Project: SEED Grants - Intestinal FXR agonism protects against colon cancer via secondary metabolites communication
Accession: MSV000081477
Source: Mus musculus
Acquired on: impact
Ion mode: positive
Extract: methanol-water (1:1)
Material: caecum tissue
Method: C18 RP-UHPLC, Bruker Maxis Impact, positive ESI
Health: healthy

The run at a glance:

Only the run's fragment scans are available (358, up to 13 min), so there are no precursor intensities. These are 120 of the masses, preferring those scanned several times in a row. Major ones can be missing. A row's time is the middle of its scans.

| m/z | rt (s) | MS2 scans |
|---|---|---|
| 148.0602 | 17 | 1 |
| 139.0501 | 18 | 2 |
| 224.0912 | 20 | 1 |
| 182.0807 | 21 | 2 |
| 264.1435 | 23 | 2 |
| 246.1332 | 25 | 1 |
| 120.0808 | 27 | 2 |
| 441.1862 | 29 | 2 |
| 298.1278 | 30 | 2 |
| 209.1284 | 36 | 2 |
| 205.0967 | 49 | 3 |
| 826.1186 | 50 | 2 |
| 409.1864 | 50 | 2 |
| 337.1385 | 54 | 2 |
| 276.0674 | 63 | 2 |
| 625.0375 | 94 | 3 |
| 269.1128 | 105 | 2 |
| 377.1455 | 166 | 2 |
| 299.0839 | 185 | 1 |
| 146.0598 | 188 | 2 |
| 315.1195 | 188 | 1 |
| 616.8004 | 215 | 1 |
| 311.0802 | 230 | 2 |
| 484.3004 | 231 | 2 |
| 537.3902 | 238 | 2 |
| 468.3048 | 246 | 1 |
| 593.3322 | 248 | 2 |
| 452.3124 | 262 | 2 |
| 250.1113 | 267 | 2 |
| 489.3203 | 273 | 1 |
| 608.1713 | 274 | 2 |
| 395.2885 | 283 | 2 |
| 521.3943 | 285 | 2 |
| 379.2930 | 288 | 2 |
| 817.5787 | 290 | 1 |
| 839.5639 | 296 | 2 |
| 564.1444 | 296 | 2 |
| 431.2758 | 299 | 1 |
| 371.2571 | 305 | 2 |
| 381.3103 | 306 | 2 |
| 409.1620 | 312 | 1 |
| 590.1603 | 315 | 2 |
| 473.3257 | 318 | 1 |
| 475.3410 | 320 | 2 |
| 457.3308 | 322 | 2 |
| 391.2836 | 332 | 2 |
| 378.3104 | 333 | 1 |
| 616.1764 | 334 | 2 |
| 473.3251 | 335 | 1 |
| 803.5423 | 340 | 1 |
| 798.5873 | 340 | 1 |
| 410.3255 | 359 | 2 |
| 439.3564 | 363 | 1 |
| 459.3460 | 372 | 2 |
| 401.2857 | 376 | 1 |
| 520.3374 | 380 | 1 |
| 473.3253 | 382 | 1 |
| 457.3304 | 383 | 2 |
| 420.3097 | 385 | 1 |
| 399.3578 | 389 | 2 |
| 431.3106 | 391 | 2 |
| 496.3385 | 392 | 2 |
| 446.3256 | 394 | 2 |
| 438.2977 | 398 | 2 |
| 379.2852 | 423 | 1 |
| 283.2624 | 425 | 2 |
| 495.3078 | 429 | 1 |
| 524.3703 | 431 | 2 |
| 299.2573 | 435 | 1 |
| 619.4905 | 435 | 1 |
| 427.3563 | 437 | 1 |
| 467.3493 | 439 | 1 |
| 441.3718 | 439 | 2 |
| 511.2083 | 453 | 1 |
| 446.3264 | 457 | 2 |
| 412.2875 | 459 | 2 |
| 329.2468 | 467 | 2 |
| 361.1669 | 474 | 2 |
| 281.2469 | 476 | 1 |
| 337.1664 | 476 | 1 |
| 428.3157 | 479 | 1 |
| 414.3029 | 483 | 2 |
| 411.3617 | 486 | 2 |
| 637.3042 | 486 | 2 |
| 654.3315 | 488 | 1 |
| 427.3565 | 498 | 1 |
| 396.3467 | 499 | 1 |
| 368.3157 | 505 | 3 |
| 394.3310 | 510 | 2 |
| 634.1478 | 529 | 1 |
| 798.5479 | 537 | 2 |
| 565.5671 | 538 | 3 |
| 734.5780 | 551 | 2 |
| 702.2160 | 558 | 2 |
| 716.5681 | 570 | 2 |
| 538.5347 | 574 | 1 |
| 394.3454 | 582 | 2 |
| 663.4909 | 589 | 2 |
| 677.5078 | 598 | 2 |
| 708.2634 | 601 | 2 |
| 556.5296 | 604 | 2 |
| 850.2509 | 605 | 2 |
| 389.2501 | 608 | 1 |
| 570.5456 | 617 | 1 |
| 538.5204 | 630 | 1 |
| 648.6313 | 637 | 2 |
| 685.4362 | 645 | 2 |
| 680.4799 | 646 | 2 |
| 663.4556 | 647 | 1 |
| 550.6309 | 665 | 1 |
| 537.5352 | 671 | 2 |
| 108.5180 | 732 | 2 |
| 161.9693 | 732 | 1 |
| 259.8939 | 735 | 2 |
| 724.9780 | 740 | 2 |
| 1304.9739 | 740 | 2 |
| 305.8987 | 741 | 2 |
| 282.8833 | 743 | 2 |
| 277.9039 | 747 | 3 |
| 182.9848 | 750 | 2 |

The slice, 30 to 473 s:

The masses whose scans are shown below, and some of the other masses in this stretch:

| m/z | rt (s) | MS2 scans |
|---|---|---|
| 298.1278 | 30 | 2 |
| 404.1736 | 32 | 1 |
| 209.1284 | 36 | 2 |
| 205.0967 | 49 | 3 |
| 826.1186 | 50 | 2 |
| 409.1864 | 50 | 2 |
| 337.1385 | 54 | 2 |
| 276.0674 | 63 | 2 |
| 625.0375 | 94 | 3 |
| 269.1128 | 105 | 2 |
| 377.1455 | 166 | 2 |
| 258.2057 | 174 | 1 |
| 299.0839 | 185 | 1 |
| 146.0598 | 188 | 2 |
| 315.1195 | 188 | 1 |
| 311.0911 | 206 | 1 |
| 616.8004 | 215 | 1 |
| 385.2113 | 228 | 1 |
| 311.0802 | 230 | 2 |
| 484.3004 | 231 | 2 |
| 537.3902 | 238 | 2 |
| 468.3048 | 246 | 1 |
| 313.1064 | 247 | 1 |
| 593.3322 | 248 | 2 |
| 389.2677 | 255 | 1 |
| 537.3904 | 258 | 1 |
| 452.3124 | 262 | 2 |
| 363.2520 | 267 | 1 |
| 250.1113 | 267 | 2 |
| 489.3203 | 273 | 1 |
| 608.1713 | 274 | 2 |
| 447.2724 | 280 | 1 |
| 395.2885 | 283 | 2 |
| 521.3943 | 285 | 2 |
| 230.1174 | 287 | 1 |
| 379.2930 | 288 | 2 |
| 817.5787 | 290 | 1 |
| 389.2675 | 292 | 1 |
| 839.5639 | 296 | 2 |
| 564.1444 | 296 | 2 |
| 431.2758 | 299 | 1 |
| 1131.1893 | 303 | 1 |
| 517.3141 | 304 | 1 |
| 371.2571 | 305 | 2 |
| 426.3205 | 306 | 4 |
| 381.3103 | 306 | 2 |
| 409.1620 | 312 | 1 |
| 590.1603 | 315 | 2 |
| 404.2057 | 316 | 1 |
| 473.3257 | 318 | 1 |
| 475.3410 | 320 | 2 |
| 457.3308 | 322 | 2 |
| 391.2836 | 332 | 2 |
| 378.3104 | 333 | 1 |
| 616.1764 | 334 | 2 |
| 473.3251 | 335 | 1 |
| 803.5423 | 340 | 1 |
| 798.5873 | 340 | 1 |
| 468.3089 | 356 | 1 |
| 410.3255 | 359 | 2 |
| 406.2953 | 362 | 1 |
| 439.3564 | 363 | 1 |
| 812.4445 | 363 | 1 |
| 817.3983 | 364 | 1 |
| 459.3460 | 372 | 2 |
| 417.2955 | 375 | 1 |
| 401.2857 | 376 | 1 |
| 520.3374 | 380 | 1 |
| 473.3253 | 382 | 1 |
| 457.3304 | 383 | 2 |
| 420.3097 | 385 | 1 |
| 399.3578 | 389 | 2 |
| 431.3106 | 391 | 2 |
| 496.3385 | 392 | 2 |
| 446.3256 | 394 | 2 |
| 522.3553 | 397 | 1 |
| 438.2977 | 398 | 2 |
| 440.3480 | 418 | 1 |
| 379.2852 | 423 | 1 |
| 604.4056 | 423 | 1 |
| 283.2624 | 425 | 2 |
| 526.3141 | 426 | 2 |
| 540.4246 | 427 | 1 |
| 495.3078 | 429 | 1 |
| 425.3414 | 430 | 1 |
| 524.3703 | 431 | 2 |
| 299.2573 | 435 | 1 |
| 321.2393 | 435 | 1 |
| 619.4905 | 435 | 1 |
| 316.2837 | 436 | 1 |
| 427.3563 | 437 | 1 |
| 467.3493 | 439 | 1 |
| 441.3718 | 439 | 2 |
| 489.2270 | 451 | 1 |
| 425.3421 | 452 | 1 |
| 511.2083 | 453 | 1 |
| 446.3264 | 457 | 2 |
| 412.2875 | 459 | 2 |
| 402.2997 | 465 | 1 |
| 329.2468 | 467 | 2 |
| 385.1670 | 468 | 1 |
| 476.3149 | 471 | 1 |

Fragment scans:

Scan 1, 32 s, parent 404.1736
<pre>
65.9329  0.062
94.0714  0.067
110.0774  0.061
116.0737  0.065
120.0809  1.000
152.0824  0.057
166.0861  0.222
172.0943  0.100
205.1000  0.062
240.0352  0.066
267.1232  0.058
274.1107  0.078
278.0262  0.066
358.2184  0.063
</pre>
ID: Small ions: 120.0809 C8H10N+. Formula: undetermined. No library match.

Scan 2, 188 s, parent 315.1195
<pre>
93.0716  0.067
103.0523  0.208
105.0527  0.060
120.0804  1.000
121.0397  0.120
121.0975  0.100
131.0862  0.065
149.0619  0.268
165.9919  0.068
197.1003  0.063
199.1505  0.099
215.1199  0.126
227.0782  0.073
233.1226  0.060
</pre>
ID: Small ions: 121.0975 C4H13N2O2+, 120.0804 C8H10N+. Formula: undetermined. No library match.

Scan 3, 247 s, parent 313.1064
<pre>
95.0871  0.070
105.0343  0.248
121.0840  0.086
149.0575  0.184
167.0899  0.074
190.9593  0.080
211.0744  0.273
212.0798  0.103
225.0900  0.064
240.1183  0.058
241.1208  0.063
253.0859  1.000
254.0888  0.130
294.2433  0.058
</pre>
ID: The ion is C18H17O5+.
Peak assignments: 253.0859: C16H13O3+ (loss of C2H4O2); 225.0900: C15H13O2+ (loss of C3H4O3); 211.0744: C14H11O2+; 105.0343: C7H5O+

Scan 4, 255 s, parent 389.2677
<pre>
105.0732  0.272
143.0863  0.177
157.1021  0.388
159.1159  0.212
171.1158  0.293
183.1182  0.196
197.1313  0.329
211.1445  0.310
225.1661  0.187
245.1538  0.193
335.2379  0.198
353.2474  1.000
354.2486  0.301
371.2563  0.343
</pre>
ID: The ion is C24H37O4+. Likely class: Steroids and steroid derivatives.
Chance of each structure: 0.08 CC(CCC(=O)O)C1CCC2C3C(O)C(O)C4CC(O)CCC4(C)C3CC(O)C12C as [M+H-2H2O]+; 0.07 7-Ketodeoxycholic acid, CC(CCC(=O)O)C1CCC2C3C(=O)CC4CC(O)CCC4(C)C3CC(O)C12C as [M+H-H2O]+; 0.05 3,12-Diketocholanic acid, CC(CCC(=O)O)C1CCC2C3CCC4CC(=O)CCC4(C)C3CC(=O)C12C as [M+H]+; 0.80 something else
Peak assignments: 371.2563: C24H35O3+ (loss of H2O); 353.2474: C24H33O2+ (loss of 2 H2O); 335.2379: C24H31O+ (loss of 3 H2O); 245.1538: C16H21O2+; 197.1313: C15H17+; 171.1158: C13H15+; 159.1159: C12H15+; 143.0863: C11H11+

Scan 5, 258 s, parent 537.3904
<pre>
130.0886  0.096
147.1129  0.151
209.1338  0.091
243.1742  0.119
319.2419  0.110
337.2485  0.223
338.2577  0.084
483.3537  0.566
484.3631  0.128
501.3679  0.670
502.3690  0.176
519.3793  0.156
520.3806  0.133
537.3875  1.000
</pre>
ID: Formula C30H52N2O6, ion [M+H]+. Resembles Lys-CA (CC(CCC(=O)NC(CCCCN)C(=O)O)C1CCC2C3C(O)CC4CC(O)CCC4(C)C3CC(O)C12C) but not peak for peak; possibly an isomer.
Peak assignments: 537.3875: precursor; 519.3793: C30H51N2O5+ (loss of H2O); 501.3679: C30H49N2O4+ (loss of 2 H2O); 484.3631: C27H50NO6+ (loss of C3H3N); 243.1742: C17H23O+; 147.1129: C6H15N2O2+

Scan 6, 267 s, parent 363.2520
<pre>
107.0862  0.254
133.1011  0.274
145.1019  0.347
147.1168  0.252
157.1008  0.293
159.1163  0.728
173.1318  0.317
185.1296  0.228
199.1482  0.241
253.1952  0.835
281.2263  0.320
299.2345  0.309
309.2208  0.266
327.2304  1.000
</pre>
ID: The ion is C22H35O4+. Likely class: Steroids and steroid derivatives.
Chance of each structure for C22H34O4 [M+H]+: 0.13 CC1C(=O)OC2CC3C4CCC5CC(O)C(O)CC5(C)C4CCC3(C)C21; 0.04 CC(C(=O)O)C1CCC2C3CCC4CC(O)CCC4(C)C3C(=O)CC12C; 0.83 something else
Peak assignments: 327.2304: C22H31O2+ (loss of 2 H2O); 309.2208: C22H29O+ (loss of 3 H2O); 281.2263: C21H29+; 253.1952: C19H25+; 199.1482: C15H19+; 173.1318: C13H17+; 159.1163: C12H15+; 157.1008: C12H13+; 147.1168: C11H15+; 145.1019: C11H13+; 133.1011: C10H13+; 107.0862: C8H11+

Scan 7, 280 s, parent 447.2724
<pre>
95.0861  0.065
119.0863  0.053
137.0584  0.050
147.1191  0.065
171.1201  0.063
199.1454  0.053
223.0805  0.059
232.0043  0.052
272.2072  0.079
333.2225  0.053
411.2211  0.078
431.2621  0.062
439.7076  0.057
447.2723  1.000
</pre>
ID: Best ion formula, uncertain: C24H40NaO6+. A better scan would help confirm this.

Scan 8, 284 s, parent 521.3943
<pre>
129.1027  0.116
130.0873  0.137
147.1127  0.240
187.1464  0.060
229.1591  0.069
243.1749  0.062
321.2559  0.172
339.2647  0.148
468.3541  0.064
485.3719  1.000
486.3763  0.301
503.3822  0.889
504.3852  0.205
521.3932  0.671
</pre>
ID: Putatively Lys-DCA (C30H52N2O5, [M+H]+): CC(CCC(=O)NC(CCCCN)C(=O)O)C1CCC2C3CCC4CC(O)CCC4(C)C3CC(O)C12C The spectrum does not separate it from Lys-CDCA (CC(CCC(=O)NC(CCCCN)C(=O)O)C1CCC2C3C(O)CC4CC(O)CCC4(C)C3CCC12C).
Peak assignments: 521.3932: precursor; 503.3822: C30H51N2O4+ (loss of H2O); 485.3719: C30H49N2O3+ (loss of 2 H2O); 243.1749: C17H23O+; 229.1591: C16H21O+; 147.1127: C6H15N2O2+; 129.1027: C6H13N2O+

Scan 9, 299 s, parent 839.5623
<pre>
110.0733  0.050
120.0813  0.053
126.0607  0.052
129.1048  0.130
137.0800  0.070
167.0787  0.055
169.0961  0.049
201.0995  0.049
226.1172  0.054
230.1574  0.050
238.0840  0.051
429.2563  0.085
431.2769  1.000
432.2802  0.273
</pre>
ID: The ion is C48H80NaO10+.
Peak assignments: 137.0800: C5H13O4+

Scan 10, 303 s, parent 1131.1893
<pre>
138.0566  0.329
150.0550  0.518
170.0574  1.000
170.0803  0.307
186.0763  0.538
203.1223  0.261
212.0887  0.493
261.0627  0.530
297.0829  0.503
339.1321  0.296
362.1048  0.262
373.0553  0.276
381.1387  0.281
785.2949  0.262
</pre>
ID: Formula: undetermined. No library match.

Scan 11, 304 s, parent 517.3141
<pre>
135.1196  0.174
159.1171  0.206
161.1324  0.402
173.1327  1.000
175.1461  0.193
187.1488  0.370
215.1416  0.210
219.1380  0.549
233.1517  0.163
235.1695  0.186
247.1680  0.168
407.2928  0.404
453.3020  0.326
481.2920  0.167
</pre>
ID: Likely formula C30H44O7 ([M+H]+, ion C30H45O7+).
Peak assignments: 481.2920: C30H41O5+ (loss of 2 H2O); 407.2928: C28H39O2+; 247.1680: C16H23O2+; 235.1695: C15H23O2+; 219.1380: C14H19O2+; 187.1488: C14H19+; 173.1327: C13H17+; 161.1324: C12H17+; 159.1171: C12H15+

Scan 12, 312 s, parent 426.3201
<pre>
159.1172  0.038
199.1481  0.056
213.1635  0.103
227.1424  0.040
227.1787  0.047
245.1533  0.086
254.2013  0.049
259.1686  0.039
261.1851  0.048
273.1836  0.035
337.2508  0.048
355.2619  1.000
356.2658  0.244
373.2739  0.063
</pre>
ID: cholic acid, CC(CCC(=O)O)C1CCC2C3C(O)CC4CC(O)CCC4(C)C3CC(O)C12C or a close isomer (C24H40O5, [M+NH4]+). Likely class: Steroids and steroid derivatives.
Chance of each structure for C24H40O5 [M+NH4]+: 0.45 cholic acid, CC(CCC(=O)O)C1CCC2C3C(O)CC4CC(O)CCC4(C)C3CC(O)C12C; 0.10 Muricholic acid, CC(CCC(=O)O)C1CCC2C3C(O)C(O)C4CC(O)CCC4(C)C3CCC12C; 0.07 CC(CCC(=O)O)C1C(O)CC2C3C(O)CC4CCCCC4(C)C3CC(O)C21C; 0.05 CC(CCC(=O)O)C1CC(O)C2C3CCC4CC(O)CCC4(C)C3C(O)CC12C; 0.04 1,3,12-Trihydroxycholan-24-oic acid, CC(CCC(=O)O)C1CCC2C3CCC4CC(O)CC(O)C4(C)C3CC(O)C12C; 0.29 something else
Peak assignments: 373.2739: C24H37O3+ (loss of 2 H2O + NH3); 355.2619: C24H35O2+; 337.2508: C24H33O+; 227.1787: C17H23+; 227.1424: C16H19O+; 213.1635: C16H21+; 199.1481: C15H19+

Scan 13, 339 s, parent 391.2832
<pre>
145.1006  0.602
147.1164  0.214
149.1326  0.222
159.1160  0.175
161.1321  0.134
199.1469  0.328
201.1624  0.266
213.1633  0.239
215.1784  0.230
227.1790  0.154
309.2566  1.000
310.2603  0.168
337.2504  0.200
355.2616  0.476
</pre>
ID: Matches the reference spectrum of 12-Ketolithocholic acid. Formula C24H38O4, ion [M+H]+, structure C12CC(=O)C3(C)C(C(C)CCC(=O)O)CCC3C1CCC1CC(O)CCC12C. Compound class: Lipids and lipid-like molecules / Steroids and steroid derivatives.
Peak assignments: 355.2616: C24H35O2+ (loss of 2 H2O); 309.2566: C23H33+; 227.1790: C17H23+; 215.1784: C16H23+; 213.1633: C16H21+; 199.1469: C15H19+; 161.1321: C12H17+; 159.1160: C12H15+; 149.1326: C11H17+; 147.1164: C11H15+; 145.1006: C11H13+

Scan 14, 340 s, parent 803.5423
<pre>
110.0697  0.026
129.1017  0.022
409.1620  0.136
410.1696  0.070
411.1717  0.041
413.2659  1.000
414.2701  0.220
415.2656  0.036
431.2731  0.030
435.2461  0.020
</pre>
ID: The ion is C48H76NaO8+. Likely class: Steroids and steroid derivatives.
Peak assignments: 413.2659: C24H38NaO4+; 409.1620: C22H26NaO6+

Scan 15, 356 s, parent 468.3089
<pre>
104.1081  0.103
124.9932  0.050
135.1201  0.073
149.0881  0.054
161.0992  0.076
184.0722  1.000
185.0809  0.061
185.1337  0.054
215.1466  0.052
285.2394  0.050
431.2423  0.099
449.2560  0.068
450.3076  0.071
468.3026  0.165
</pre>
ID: LPC 14:0, C22H46NO7P, [M+H]+; lysophosphatidylcholine by its class-specific fragments. Branching and the place of the chain on the backbone are not determined.
Peak assignments: 468.3026: precursor; 185.0809: C9H13O4+; 184.0722: C5H15NO4P+

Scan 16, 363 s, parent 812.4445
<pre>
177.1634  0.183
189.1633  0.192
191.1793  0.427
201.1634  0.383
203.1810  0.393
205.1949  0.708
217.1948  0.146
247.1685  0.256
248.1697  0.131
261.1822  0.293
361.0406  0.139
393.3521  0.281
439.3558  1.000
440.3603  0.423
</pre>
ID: Likely formula C41H62O15 ([M+NH4]+, ion C41H66NO15+). Likely class: Prenol lipids.
Chance of each structure for C41H62O15 [M+NH4]+: 0.48 Betavulgaroside IV, CC1(C)CCC2(C(=O)O)CCC3(C)C(=CCC4C5(C)CCC(OC6OC(C(=O)O)C(O)C(OC(OCC(=O)O)C(O)C(=O)O)C6O)C(C)(C)C5CCC43C)C2C1; 0.09 CC1C(OC2OC(C(=O)O)C(O)C(O)C2OC2OC(C(=O)O)C(O)C(O)C2O)CCC2(C)C1CCC1(C)C2CC=C2C3CC(C)(C(=O)O)CCC3(C)CCC21C; 0.43 something else
Peak assignments: 439.3558: C30H47O2+; 393.3521: C29H45+; 361.0406: C13H13O12+; 247.1685: C16H23O2+; 217.1948: C16H25+; 205.1949: C15H25+; 201.1634: C15H21+; 191.1793: C14H23+; 189.1633: C14H21+; 177.1634: C13H21+

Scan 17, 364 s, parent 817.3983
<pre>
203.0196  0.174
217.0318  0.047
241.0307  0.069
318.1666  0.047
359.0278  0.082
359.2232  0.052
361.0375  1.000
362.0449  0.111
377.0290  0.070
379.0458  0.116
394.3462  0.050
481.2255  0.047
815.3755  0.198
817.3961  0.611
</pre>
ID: Elutes with scan 16, and together they fit one molecule, C41H62O15, as [M+NH4]+ there and [M+Na]+ here. [M+Na]+ of C41H62O15; a weak lead is Betavulgaroside IV, CC1(C)CCC2(C(=O)O)CCC3(C)C(=CCC4C5(C)CCC(OC6OC(C(=O)O)C(O)C(OC(OCC(=O)O)C(O)C(=O)O)C6O)C(C)(C)C5CCC43C)C2C1 or something close to it. Likely class: Prenol lipids.
Chance of each structure for C41H62O15 [M+Na]+: 0.40 Betavulgaroside IV, CC1(C)CCC2(C(=O)O)CCC3(C)C(=CCC4C5(C)CCC(OC6OC(C(=O)O)C(O)C(OC(OCC(=O)O)C(O)C(=O)O)C6O)C(C)(C)C5CCC43C)C2C1; 0.60 something else
Peak assignments: 817.3961: precursor; 379.0458: C20H11O8+; 362.0449: C11H15NaO12+•; 361.0375: C11H14NaO12+; 241.0307: C8H10NaO7+; 217.0318: C6H10NaO7+

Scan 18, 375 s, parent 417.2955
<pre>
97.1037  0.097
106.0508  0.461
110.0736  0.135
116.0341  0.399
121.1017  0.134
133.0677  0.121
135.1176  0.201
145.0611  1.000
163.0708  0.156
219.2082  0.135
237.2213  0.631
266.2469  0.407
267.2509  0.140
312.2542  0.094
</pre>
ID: Likely formula C21H40N2O6 ([M+H]+, ion C21H41N2O6+). Likely class: Carboxylic acids and derivatives.
Chance of each structure for C21H40N2O6 [M+H]+: 0.18 CCCCCCCCCCCCCC(O)CC(=O)NCC(=O)NC(CO)C(=O)O (in silico); 0.04 CC(C)CCCCCCCCCCC(O)CC(=O)NCC(=O)NC(CO)C(=O)O (in silico); 0.78 something else
Peak assignments: 312.2542: C18H34NO3+; 266.2469: C17H32NO+; 237.2213: C16H29O+; 163.0708: C5H11N2O4+; 145.0611: C5H9N2O3+; 135.1176: C10H15+; 121.1017: C9H13+; 116.0341: C4H6NO3+

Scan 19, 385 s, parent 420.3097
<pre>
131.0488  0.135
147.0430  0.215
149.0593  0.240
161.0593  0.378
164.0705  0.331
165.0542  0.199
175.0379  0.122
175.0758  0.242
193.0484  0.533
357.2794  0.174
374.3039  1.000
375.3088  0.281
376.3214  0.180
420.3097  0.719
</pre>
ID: Likely formula C25H41NO4 ([M+H]+, ion C25H42NO4+).
Chance of each structure for C25H41NO4 [M+H]+: 0.16 CCCCCCCCCCCCCCCC1NC(C(=O)O)Cc2cc(O)c(O)cc21 (in silico); 0.84 something else
Peak assignments: 420.3097: precursor; 376.3214: C24H42NO2+ (loss of CO2); 374.3039: C24H40NO2+ (loss of CH2O2); 357.2794: C24H37O2+ (loss of CH5NO2); 193.0484: C10H9O4+; 175.0758: C11H11O2+; 175.0379: C10H7O3+; 165.0542: C9H9O3+; 164.0705: C9H10NO2+; 161.0593: C10H9O2+; 149.0593: C9H9O2+; 147.0430: C9H7O2+; 131.0488: C9H7O+

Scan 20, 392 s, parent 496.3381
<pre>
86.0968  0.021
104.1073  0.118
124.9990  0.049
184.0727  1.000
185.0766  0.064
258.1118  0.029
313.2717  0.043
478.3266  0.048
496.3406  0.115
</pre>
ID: Level 3: LPC 16:0 | C24H50NO7P | [M+H]+. The spectrum gives chain length, not branching or attachment site.
Peak assignments: 496.3406: precursor; 478.3266: C24H49NO6P+ (loss of H2O); 184.0727: C5H15NO4P+; 124.9990: C2H6O4P+; 104.1073: C5H14NO+

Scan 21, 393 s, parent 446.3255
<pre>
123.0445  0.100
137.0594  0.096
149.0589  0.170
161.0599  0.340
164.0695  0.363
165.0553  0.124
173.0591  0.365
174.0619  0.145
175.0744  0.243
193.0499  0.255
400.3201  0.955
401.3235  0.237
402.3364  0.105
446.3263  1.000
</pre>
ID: The ion is C27H44NO4+.
Peak assignments: 446.3263: precursor; 402.3364: C26H44NO2+ (loss of CO2); 400.3201: C26H42NO2+ (loss of CH2O2); 193.0499: C10H9O4+; 175.0744: C11H11O2+; 173.0591: C11H9O2+; 165.0553: C9H9O3+; 164.0695: C9H10NO2+; 161.0599: C10H9O2+; 149.0589: C9H9O2+; 137.0594: C8H9O2+; 123.0445: C7H7O2+

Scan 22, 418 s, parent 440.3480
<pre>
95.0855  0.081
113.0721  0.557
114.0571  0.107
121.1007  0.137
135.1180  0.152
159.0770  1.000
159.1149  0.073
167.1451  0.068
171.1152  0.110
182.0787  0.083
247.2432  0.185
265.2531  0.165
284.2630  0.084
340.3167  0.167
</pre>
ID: Likely formula C24H45N3O4 ([M+H]+, ion C24H46N3O4+). Likely class: Carboxylic acids and derivatives. A better scan would help confirm this.
Peak assignments: 265.2531: C18H33O+; 159.0770: C6H11N2O3+; 121.1007: C9H13+; 95.0855: C7H11+

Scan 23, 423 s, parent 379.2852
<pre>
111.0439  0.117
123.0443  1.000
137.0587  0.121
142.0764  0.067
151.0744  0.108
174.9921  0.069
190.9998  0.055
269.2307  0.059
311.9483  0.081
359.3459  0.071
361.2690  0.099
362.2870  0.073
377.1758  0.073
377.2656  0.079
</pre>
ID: Likely formula C23H38O4 ([M+H]+, ion C23H39O4+). A better scan would help confirm this.
Peak assignments: 151.0744: C9H11O2+; 137.0587: C8H9O2+; 123.0443: C7H7O2+; 111.0439: C6H7O2+

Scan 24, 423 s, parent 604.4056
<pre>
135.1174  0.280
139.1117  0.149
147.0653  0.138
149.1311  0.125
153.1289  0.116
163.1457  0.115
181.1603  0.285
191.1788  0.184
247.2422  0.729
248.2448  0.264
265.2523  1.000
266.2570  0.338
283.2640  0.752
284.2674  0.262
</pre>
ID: Tentatively CCCCCCCCCc1ccc(OCCOCCOCCOCCOCCOCCOCCOCC(=O)O)cc1 (C31H54O10, [M+NH4]+). A better scan would help confirm this.
Chance of each structure for C31H54O10 [M+NH4]+: 0.50 CCCCCCCCCc1ccc(OCCOCCOCCOCCOCCOCCOCCOCC(=O)O)cc1; 0.05 CCC(C)CCC(CC)c1ccc(OCCOCCOCCOCCOCCOCCOCCOCC(=O)O)cc1; 0.45 something else
Peak assignments: 283.2640: C18H35O2+; 265.2523: C18H33O+; 247.2422: C18H31+; 191.1788: C14H23+; 147.0653: C6H11O4+; 139.1117: C9H15O+; 135.1174: C10H15+

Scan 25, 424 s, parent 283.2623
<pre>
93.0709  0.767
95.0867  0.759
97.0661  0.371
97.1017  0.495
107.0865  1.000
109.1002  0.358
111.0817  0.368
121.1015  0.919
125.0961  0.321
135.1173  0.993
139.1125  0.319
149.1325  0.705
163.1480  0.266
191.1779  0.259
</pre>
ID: The ion is C18H35O2+. This ion alone may not settle the call.

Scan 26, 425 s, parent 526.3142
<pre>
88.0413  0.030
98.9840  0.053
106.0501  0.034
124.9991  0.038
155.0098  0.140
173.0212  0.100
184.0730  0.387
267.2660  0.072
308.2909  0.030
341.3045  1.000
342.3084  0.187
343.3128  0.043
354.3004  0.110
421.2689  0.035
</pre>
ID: Tentatively the lipid LPS 18:0 (C24H48NO9P, [M+H]+).
Peak assignments: 354.3004: C21H40NO3+; 341.3045: C21H41O3+; 184.0730: C5H15NO4P+; 173.0212: C3H10O6P+; 155.0098: C3H8O5P+; 98.9840: H4O4P+

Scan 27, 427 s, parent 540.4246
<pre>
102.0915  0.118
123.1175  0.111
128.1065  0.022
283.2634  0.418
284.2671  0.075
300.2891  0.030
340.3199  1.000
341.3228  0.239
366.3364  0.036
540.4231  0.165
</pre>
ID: Likely formula C31H57NO6 ([M+H]+, ion C31H58NO6+). Likely class: Fatty Acyls.
Chance of each structure for C31H57NO6 [M+H]+: 0.23 CCCCCCCCCCCCCCCC(=O)OCCN1C(C)(C)CC(OC(=O)CCC(=O)O)CC1(C)C (in silico); 0.77 something else
Peak assignments: 540.4231: precursor; 340.3199: C21H42NO2+; 283.2634: C18H35O2+; 123.1175: C9H15+; 102.0915: C5H12NO+

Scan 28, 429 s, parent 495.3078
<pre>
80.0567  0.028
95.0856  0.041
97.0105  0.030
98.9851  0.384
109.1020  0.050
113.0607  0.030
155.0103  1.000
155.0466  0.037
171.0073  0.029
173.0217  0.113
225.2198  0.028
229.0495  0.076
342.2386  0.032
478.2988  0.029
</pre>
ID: Best ion formula, uncertain: C24H48O8P+. A better scan would help confirm this.
Peak assignments: 173.0217: C3H10O6P+; 155.0103: C3H8O5P+; 109.1020: C8H13+; 95.0856: C7H11+

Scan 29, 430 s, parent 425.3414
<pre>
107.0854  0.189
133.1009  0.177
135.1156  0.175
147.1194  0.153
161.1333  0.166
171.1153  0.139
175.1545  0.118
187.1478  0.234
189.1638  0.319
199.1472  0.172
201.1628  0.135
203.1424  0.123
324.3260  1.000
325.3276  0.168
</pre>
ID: Best ion formula, uncertain: C29H45O2+.

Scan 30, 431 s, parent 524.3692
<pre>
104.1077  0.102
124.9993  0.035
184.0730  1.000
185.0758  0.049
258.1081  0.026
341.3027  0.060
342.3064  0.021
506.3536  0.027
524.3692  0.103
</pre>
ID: Lipid: LPC 18:0 (C26H54NO7P, [M+H]+).
Peak assignments: 524.3692: precursor; 184.0730: C5H15NO4P+; 104.1077: C5H14NO+

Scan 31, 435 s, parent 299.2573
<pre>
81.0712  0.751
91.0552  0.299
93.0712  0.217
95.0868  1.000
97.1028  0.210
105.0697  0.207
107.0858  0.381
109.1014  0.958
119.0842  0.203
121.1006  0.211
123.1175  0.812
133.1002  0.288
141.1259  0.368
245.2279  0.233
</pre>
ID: The ion is C18H35O3+. A better scan would help confirm this.

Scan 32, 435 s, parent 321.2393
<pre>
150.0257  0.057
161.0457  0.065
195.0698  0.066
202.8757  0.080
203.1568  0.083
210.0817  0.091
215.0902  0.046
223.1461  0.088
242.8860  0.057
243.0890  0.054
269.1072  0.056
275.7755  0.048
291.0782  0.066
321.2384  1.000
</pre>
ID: The ion is C18H34NaO3+. This ion alone may not settle the call.

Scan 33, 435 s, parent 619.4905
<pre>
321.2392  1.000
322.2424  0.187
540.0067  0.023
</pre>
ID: Best ion formula, uncertain: C36H68NaO6+.
Peak assignments: 321.2392: C18H34NaO3+

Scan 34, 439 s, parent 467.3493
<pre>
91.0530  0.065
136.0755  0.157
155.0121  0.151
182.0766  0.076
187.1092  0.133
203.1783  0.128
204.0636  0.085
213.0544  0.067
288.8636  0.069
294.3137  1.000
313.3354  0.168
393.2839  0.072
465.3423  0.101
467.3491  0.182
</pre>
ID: Small ions: 136.0755 C8H10NO+. Formula: undetermined. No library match.

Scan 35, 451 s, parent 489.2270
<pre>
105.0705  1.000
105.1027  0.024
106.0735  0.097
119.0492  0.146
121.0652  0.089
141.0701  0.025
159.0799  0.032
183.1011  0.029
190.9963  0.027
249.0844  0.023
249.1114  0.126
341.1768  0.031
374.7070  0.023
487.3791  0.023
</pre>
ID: Best ion formula, uncertain: C30H33O6+. This ion alone may not settle the call.
Peak assignments: 249.1114: C14H17O4+; 121.0652: C8H9O+; 119.0492: C8H7O+; 105.0705: C8H9+

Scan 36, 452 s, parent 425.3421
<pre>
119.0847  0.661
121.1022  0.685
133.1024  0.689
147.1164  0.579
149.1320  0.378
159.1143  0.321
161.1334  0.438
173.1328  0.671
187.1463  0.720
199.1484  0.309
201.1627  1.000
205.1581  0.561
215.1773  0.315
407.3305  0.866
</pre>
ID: The ion is C29H45O2+.

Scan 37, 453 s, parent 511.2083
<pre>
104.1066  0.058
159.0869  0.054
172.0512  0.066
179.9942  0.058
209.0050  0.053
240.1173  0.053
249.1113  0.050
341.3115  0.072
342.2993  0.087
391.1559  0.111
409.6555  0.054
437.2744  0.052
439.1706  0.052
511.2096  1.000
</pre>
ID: Best ion formula, uncertain: C30H32NaO6+. This ion alone may not settle the call.

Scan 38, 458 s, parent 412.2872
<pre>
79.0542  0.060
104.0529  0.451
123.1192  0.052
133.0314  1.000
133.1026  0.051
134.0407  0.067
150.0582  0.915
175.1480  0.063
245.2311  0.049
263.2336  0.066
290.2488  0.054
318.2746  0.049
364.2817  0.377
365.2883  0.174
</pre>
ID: Tentatively the lipid FA 18:2 amide of methionine (C23H41NO3S, [M+H]+).
Peak assignments: 290.2488: C19H32NO+; 175.1480: C13H19+; 150.0582: C5H12NO2S+; 133.0314: C5H9O2S+; 104.0529: C4H10NS+; 79.0542: C6H7+

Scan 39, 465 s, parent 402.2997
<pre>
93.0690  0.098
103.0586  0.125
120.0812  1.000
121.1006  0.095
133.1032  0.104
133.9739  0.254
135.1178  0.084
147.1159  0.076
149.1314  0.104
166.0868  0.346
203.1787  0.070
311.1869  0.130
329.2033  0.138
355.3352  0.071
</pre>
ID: Probably FA 16:1 amide of phenylalanine, C25H39NO3, as [M+H]+.
Peak assignments: 203.1787: C15H23+; 166.0868: C9H12NO2+; 149.1314: C11H17+; 147.1159: C11H15+; 121.1006: C9H13+; 120.0812: C8H10N+; 93.0690: C7H9+

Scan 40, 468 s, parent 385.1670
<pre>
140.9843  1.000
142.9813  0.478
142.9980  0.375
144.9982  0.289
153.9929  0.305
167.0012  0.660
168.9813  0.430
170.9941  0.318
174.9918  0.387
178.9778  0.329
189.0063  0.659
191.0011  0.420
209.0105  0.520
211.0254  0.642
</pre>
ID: Reads as metal adduct ion.

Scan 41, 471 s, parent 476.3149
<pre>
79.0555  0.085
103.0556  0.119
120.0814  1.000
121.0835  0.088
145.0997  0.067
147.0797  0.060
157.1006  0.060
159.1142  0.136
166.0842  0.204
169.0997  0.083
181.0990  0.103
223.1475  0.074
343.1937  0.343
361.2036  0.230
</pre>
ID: Probably FA 22:6 amide of phenylalanine, C31H41NO3, as [M+H]+.
Peak assignments: 361.2036: C24H27NO2+•; 343.1937: C24H25NO+•; 223.1475: C17H19+; 157.1006: C12H13+; 147.0797: C10H11O+; 120.0814: C8H10N+

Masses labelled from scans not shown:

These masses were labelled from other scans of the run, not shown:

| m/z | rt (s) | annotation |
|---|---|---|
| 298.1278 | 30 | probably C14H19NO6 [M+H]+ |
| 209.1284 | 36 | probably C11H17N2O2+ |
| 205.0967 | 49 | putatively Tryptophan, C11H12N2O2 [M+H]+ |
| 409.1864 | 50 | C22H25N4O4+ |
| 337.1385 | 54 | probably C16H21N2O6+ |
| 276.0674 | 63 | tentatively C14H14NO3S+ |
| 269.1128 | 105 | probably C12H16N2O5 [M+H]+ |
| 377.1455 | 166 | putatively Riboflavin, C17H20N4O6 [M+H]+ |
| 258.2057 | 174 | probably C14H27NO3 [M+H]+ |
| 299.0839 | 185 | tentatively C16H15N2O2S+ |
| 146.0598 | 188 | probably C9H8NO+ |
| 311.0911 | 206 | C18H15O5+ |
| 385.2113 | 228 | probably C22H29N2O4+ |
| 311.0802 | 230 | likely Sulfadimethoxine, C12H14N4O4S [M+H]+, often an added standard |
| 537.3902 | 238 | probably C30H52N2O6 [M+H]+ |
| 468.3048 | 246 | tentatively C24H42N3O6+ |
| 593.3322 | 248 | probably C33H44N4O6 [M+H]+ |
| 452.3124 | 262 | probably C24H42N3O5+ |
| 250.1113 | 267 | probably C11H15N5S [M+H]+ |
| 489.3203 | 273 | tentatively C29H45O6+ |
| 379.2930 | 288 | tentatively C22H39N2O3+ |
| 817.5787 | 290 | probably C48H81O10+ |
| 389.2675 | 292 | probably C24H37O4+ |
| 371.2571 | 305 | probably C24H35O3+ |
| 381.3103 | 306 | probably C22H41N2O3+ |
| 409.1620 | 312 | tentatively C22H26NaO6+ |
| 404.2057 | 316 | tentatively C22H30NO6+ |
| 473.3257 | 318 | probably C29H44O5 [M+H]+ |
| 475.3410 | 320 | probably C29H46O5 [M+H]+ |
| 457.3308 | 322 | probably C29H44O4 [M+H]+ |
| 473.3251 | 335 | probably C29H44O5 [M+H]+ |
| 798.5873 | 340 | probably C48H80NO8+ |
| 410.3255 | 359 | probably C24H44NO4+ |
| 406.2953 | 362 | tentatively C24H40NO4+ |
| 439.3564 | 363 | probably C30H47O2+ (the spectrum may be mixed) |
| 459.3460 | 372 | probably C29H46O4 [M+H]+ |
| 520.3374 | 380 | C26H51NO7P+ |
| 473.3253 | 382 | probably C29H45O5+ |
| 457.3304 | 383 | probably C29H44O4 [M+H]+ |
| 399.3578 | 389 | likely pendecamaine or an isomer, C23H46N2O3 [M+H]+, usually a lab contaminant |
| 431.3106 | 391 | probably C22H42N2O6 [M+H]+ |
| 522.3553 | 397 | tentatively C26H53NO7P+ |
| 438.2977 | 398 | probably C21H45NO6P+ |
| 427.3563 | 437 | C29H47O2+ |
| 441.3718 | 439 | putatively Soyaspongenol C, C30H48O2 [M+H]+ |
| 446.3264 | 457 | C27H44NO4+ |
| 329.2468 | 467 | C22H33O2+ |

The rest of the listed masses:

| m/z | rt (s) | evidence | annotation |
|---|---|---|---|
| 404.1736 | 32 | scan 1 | unknown |
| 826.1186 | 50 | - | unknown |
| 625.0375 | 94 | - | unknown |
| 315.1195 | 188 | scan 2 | unknown |
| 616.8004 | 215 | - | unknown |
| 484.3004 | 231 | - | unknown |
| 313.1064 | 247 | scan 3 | C18H17O5+ |
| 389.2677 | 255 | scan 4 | C24H37O4+ |
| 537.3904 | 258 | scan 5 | tentatively Lys-CA or an isomer, C30H52N2O6 [M+H]+ |
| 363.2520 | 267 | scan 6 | C22H35O4+ |
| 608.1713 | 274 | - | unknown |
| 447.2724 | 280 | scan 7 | tentatively C24H40NaO6+ |
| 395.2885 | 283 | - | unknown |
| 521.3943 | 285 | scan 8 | putatively Lys-DCA or an isomer, C30H52N2O5 [M+H]+ |
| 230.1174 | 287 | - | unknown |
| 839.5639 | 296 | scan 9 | C48H80NaO10+ |
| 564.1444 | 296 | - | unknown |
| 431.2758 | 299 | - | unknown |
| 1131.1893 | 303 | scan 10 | unknown |
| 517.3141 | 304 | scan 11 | probably C30H44O7 [M+H]+ |
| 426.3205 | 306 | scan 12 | cholic acid or an isomer, C24H40O5 [M+NH4]+ |
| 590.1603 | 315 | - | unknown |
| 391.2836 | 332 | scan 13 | putatively 12-Ketolithocholic acid, C24H38O4 [M+H]+ |
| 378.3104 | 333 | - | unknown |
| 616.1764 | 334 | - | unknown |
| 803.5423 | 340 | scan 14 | C48H76NaO8+ |
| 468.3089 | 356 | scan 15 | LPC 14:0, C22H46NO7P [M+H]+ |
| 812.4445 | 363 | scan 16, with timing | probably [M+NH4]+ of the molecule that gives 817.3983 (tentatively Betavulgaroside IV or an isomer) |
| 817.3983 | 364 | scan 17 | tentatively Betavulgaroside IV or an isomer, C41H62O15 [M+Na]+ |
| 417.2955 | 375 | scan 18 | probably C21H40N2O6 [M+H]+ |
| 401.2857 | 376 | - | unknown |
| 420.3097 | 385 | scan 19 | probably C25H41NO4 [M+H]+ |
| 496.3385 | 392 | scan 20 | LPC 16:0, C24H50NO7P [M+H]+ |
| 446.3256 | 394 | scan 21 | C27H44NO4+ |
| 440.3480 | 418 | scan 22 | probably C24H45N3O4 [M+H]+ |
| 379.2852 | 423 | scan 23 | probably C23H38O4 [M+H]+ |
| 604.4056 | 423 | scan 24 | tentatively CCCCCCCCCc1ccc(OCCOCCOCCOCCOCCOCCOCCOCC(=O)O)cc1, C31H54O10 [M+NH4]+, usually a lab contaminant |
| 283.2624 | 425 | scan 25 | probably C18H35O2+ |
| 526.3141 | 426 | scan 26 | tentatively LPS 18:0, C24H48NO9P [M+H]+ |
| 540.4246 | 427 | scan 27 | probably C31H57NO6 [M+H]+ |
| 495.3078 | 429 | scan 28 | tentatively C24H48O8P+ |
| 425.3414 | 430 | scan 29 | tentatively C29H45O2+ |
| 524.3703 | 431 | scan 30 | LPC 18:0, C26H54NO7P [M+H]+ |
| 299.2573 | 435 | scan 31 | probably C18H35O3+ |
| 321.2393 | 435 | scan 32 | probably C18H34NaO3+ |
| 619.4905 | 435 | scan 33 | tentatively C36H68NaO6+ |
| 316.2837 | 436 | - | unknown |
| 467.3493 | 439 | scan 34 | unknown |
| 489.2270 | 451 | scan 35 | tentatively C30H33O6+ |
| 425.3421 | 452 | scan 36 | probably C29H45O2+ |
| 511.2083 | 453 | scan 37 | tentatively C30H32NaO6+ |
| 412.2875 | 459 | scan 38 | tentatively FA 18:2 amide of methionine, C23H41NO3S [M+H]+ |
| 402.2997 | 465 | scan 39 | likely FA 16:1 amide of phenylalanine, C25H39NO3 [M+H]+ |
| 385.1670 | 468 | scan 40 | probably a metal adduct ion |
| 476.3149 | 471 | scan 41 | likely FA 22:6 amide of phenylalanine, C31H41NO3 [M+H]+ |

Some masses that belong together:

- At 364 s, 2 masses probably come from one molecule, tentatively Betavulgaroside IV or an isomer (C41H62O15): 817.3983 [M+Na]+ and 812.4445 [M+NH4]+.